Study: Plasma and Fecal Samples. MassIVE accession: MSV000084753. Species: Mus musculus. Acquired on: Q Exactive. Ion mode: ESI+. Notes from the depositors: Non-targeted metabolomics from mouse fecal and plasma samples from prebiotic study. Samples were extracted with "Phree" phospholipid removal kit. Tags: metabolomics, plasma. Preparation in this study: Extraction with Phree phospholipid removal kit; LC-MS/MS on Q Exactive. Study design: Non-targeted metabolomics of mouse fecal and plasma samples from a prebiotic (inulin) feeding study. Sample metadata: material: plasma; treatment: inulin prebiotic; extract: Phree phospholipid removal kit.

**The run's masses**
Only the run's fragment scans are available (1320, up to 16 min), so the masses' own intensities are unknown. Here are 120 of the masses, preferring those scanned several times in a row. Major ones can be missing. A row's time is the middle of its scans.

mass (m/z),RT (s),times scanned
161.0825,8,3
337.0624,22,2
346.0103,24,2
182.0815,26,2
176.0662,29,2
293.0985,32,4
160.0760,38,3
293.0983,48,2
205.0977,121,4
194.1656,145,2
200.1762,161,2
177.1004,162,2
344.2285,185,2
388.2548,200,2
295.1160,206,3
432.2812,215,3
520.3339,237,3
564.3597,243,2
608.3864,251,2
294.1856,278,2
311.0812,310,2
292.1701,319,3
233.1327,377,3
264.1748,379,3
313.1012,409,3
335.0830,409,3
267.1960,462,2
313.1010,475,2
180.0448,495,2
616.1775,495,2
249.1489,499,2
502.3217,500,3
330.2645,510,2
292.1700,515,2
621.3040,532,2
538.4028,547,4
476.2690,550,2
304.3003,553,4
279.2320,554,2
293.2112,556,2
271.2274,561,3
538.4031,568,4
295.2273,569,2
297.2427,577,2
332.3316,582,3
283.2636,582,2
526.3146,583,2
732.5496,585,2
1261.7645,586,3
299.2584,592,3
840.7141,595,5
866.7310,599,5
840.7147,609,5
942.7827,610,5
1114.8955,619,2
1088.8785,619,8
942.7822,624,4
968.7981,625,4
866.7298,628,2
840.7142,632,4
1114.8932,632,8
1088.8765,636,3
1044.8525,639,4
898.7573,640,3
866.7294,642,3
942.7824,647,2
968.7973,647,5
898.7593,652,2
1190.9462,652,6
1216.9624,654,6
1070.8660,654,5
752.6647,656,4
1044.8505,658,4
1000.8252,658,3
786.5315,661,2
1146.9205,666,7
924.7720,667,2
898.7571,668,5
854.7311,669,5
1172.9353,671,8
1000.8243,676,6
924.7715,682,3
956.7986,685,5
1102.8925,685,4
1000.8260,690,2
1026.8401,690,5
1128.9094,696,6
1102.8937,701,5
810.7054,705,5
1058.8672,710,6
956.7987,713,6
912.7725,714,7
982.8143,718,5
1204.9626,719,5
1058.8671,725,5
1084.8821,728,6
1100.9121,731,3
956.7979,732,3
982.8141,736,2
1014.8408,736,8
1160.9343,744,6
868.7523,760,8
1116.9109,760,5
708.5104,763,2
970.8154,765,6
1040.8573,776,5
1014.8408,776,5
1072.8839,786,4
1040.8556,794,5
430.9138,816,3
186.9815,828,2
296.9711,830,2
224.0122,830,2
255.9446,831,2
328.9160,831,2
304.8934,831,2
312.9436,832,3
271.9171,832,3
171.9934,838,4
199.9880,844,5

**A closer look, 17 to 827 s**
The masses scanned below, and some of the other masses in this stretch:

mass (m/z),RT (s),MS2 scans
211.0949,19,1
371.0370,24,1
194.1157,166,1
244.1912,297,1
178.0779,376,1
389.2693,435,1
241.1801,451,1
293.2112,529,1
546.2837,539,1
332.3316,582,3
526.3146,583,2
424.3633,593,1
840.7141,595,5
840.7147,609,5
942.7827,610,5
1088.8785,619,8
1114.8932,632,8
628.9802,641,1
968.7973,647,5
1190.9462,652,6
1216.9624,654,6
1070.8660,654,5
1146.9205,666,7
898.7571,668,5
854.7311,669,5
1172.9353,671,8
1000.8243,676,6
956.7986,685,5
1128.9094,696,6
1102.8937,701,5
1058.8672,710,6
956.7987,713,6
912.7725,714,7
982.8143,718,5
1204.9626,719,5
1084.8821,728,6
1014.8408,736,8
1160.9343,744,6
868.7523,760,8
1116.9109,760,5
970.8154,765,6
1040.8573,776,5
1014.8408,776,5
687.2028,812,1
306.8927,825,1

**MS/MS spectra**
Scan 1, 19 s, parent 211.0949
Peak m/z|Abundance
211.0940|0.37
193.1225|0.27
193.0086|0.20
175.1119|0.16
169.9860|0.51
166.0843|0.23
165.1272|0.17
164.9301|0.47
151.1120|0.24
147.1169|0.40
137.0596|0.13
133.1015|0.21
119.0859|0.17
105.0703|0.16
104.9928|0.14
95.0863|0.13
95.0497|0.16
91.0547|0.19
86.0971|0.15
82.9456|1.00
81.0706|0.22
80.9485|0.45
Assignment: Small ions: 151.1120 C10H15O+, 133.1015 C10H13+, 119.0859 C9H11+, 95.0863 C7H11+, 81.0706 C6H9+.

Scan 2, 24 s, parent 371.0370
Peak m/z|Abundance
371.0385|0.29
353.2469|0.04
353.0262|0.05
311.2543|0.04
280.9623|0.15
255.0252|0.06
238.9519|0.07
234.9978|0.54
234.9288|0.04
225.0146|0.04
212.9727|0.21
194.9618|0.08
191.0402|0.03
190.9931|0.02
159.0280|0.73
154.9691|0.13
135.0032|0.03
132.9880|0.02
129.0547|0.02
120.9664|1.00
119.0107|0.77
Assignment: Likely Inosine-5'-monophosphate, O=c1nc[nH]c2c1ncn2C1OC(COP(=O)(O)O)C(O)C1O (C10H13N4O8P, [M+Na]+). Estimated probability 0.71. Class: Purine nucleotides.
Assigned peaks:
119.0107 C5H4NaO2+
159.0280 C5H4N4NaO+
353.0262 C10H11N4NaO7P+ loss of H2O
371.0385 C10H13N4NaO8P+ precursor
Candidates for C10H13N4O8P [M+Na]+, with the chance of each:
Inosine-5'-monophosphate, O=c1nc[nH]c2c1ncn2C1OC(COP(=O)(O)O)C(O)C1O (0.71)
something else (0.29)

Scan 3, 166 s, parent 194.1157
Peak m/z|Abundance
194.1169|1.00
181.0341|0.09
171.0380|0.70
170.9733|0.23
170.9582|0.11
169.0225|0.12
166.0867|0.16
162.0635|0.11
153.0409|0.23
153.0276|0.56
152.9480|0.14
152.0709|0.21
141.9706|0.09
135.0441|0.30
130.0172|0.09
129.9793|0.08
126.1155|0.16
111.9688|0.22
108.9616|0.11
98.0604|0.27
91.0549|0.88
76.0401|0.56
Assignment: Ion formula probably C9H17NNaO2+. This ion alone may not settle the call.

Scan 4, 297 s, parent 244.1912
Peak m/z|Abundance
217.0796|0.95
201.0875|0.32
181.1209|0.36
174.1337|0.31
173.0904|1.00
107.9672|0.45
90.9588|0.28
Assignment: Ion formula probably C13H26NO3+. This scan alone may not settle the call.

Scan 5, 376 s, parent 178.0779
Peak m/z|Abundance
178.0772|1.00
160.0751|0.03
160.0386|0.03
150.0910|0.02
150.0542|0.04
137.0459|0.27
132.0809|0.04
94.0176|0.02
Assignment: Unassigned.

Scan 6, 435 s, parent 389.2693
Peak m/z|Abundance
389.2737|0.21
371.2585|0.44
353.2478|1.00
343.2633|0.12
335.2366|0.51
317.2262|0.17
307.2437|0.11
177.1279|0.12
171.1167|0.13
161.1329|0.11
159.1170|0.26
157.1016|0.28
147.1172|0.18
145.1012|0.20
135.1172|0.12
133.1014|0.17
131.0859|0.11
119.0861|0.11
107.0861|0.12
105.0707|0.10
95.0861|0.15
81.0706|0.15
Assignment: Ion C24H37O4+, likely [M+H-2H2O]+ of C24H40O6; structure open. Estimated probability 0.81. Class: Steroids and steroid derivatives.
Assigned peaks:
81.0706 C6H9+
95.0861 C7H11+
105.0707 C8H9+
107.0861 C8H11+
119.0861 C9H11+
131.0859 C10H11+
133.1014 C10H13+
135.1172 C10H15+
145.1012 C11H13+
147.1172 C11H15+
157.1016 C12H13+
159.1170 C12H15+
161.1329 C12H17+
171.1167 C13H15+
177.1279 C12H17O+
307.2437 C23H31+
317.2262 C24H29+
343.2633 C23H35O2+ loss of CH2O2
353.2478 C24H33O2+ loss of 2 H2O
371.2585 C24H35O3+ loss of H2O
389.2737 C24H37O4+ precursor
Candidates, with the chance of each:
3beta,7alpha,12alpha-Trihydroxychol-5-en-24-oic Acid, CC(CCC(=O)O)C1CCC2C3C(O)C=C4CC(O)CCC4(C)C3CC(O)C12C as [M+H-H2O]+ (0.11)
CC(CCC(=O)O)C1CCC2C3C(O)C(O)C4CC(O)CCC4(C)C3CC(O)C12C as [M+H-2H2O]+ (0.05)
CC(CCC(=O)O)C1CCC2C3C(=O)C(O)C4CC(O)CCC4(C)C3CCC12C as [M+H-H2O]+ (0.04)
something else (0.80)

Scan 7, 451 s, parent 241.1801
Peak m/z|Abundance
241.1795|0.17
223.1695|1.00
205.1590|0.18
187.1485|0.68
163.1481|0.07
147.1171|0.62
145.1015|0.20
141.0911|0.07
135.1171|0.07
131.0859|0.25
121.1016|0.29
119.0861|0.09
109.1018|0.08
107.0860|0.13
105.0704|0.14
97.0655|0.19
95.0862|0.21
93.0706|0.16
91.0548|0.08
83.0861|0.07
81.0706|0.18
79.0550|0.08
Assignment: A weak lead: FA 14:2;O, C14H24O3, [M+H]+. Estimated probability 0.51.
Assigned peaks:
79.0550 C6H7+
81.0706 C6H9+
83.0861 C6H11+
91.0548 C7H7+
93.0706 C7H9+
95.0862 C7H11+
97.0655 C6H9O+
105.0704 C8H9+
107.0860 C8H11+
109.1018 C8H13+
119.0861 C9H11+
121.1016 C9H13+
131.0859 C10H11+
135.1171 C10H15+
141.0911 C8H13O2+
145.1015 C11H13+
147.1171 C11H15+
163.1481 C12H19+ loss of C2H6O3
187.1485 C14H19+ loss of 3 H2O
205.1590 C14H21O+ loss of 2 H2O
223.1695 C14H23O2+ loss of H2O
241.1795 C14H25O3+ precursor

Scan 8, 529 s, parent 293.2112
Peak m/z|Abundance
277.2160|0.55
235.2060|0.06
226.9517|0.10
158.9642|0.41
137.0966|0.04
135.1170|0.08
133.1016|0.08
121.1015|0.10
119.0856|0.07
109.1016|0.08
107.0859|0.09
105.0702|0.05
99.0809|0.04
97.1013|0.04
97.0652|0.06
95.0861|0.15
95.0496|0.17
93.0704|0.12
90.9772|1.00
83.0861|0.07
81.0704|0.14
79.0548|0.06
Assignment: The ion is C18H29O3+. This scan alone may not settle the call. Much of the strong signal is not assigned to this ion.

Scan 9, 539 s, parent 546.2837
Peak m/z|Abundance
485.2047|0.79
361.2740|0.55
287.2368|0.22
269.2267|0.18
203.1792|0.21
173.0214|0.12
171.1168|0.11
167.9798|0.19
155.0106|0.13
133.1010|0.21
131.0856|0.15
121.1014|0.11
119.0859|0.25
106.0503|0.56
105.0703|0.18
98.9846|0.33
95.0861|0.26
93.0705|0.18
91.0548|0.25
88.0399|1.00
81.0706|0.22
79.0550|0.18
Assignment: Probably LPS 20:4, C26H44NO9P, as [M+H]+. Estimated probability 0.81.
Assigned peaks:
79.0550 C6H7+
81.0706 C6H9+
88.0399 C3H6NO2+
91.0548 C7H7+
93.0705 C7H9+
95.0861 C7H11+
98.9846 H4O4P+
105.0703 C8H9+
106.0503 C3H8NO3+
119.0859 C9H11+
121.1014 C9H13+
131.0856 C10H11+
133.1010 C10H13+
155.0106 C3H8O5P+
171.1168 C13H15+
173.0214 C3H10O6P+
203.1792 C15H23+
269.2267 C20H29+
287.2368 C20H31O+
361.2740 C23H37O3+

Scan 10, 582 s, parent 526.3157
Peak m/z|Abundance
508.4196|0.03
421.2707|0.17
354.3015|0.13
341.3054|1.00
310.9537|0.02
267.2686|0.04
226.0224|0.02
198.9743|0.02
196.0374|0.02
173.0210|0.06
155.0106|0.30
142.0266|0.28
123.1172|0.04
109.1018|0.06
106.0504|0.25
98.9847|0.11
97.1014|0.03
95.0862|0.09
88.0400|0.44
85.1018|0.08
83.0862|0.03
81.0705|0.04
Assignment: A weak lead: LPS 18:0, C24H48NO9P, [M+H]+. Estimated probability 0.87.
Assigned peaks:
81.0705 C6H9+
85.1018 C6H13+
88.0400 C3H6NO2+
95.0862 C7H11+
98.9847 H4O4P+
106.0504 C3H8NO3+
109.1018 C8H13+
123.1172 C9H15+
142.0266 C2H9NO4P+
155.0106 C3H8O5P+
173.0210 C3H10O6P+
267.2686 C18H35O+
341.3054 C21H41O3+
354.3015 C21H40NO3+

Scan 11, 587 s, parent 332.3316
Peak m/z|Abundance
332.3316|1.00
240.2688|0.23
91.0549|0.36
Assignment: Benzyl-dimethyl-tetradecylammonium, CCCCCCCCCCCCCC[N+](C)(C)Cc1ccccc1 or a close isomer (C23H42N, [M]+). Estimated probability 0.97. Class: Benzene and substituted derivatives.
Assigned peaks:
91.0549 C7H7+
240.2688 C16H34N+ loss of C7H8
332.3316 C23H42N+ precursor

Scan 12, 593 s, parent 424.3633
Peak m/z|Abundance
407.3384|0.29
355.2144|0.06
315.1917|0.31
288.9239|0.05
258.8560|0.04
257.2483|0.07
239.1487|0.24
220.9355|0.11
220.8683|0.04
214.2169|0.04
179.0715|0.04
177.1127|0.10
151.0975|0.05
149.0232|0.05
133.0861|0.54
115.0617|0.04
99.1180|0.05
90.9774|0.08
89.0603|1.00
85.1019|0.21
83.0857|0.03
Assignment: Likely Laureth-5, CCCCCCCCCCCCOCCOCCOCCOCCOCCO or a close isomer (C22H46O6, [M+NH4]+). Estimated probability 0.79. Class: Organooxygen compounds.
Assigned peaks:
85.1019 C6H13+
99.1180 C7H15+
151.0975 C6H15O4+
239.1487 C10H23O6+
407.3384 C22H47O6+ loss of NH3

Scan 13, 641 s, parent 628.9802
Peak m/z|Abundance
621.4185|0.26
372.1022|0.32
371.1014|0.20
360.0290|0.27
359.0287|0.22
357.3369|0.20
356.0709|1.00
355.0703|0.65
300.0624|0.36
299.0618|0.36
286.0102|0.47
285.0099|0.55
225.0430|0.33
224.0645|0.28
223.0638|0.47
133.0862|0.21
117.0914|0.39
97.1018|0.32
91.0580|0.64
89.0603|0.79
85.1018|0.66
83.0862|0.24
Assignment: Small ions: 133.0862 C6H13O3+, 117.0914 C6H13O2+, 97.1018 C7H13+, 89.0603 C4H9O2+, 85.1018 C6H13+, 83.0862 C6H11+. Possible markers: 133.0862 (polyethylene glycol unit), 89.0603 (polyethylene glycol unit).

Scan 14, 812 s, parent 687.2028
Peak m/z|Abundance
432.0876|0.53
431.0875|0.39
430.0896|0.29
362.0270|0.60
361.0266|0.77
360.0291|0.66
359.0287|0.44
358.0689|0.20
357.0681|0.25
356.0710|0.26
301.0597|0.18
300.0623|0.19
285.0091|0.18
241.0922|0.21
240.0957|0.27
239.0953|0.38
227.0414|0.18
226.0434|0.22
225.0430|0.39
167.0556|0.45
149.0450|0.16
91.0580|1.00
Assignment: Small ions: 149.0450 C5H9O5+.

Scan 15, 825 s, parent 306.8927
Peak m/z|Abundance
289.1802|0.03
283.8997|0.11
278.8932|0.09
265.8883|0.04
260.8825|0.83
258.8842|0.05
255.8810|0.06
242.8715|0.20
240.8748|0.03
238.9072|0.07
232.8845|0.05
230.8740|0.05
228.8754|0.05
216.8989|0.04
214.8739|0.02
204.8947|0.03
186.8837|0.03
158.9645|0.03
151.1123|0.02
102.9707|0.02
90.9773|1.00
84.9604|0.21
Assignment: Likely inorganic or metal-containing ion. Estimated probability 0.80.

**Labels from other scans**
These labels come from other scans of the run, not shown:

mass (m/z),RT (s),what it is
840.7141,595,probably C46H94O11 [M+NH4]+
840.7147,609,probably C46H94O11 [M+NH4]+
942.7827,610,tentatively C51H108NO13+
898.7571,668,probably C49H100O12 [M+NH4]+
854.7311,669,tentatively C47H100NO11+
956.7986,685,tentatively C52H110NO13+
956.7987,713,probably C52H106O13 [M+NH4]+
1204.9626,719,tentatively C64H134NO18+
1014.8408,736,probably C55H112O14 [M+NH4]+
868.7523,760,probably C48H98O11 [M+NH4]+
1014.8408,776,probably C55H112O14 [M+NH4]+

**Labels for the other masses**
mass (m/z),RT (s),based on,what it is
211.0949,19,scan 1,unknown
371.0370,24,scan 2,"likely Inosine-5'-monophosphate, C10H13N4O8P [M+Na]+"
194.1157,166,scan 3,tentatively C9H17NNaO2+
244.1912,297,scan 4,tentatively C13H26NO3+
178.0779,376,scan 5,unknown
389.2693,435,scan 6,probably C24H40O6 [M+H-2H2O]+
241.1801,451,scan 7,"tentatively FA 14:2;O, C14H24O3 [M+H]+"
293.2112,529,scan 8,probably C18H29O3+ (the spectrum may be mixed)
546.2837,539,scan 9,"likely LPS 20:4, C26H44NO9P [M+H]+"
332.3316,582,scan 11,"Benzyl-dimethyl-tetradecylammonium or an isomer, C23H42N [M]+, usually a lab contaminant"
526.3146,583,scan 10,"tentatively LPS 18:0, C24H48NO9P [M+H]+"
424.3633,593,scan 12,"likely Laureth-5 or an isomer, C22H46O6 [M+NH4]+, usually a lab contaminant"
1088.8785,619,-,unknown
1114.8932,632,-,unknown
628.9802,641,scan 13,unknown
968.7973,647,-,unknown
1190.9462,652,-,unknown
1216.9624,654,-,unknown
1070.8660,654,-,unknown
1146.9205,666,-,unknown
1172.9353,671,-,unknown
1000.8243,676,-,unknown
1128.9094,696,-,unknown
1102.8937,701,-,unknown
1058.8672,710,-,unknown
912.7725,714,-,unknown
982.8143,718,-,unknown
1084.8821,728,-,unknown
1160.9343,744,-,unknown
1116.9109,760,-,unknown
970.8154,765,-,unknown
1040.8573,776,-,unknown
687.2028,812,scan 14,unknown
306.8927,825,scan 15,probably an inorganic or metal-containing ion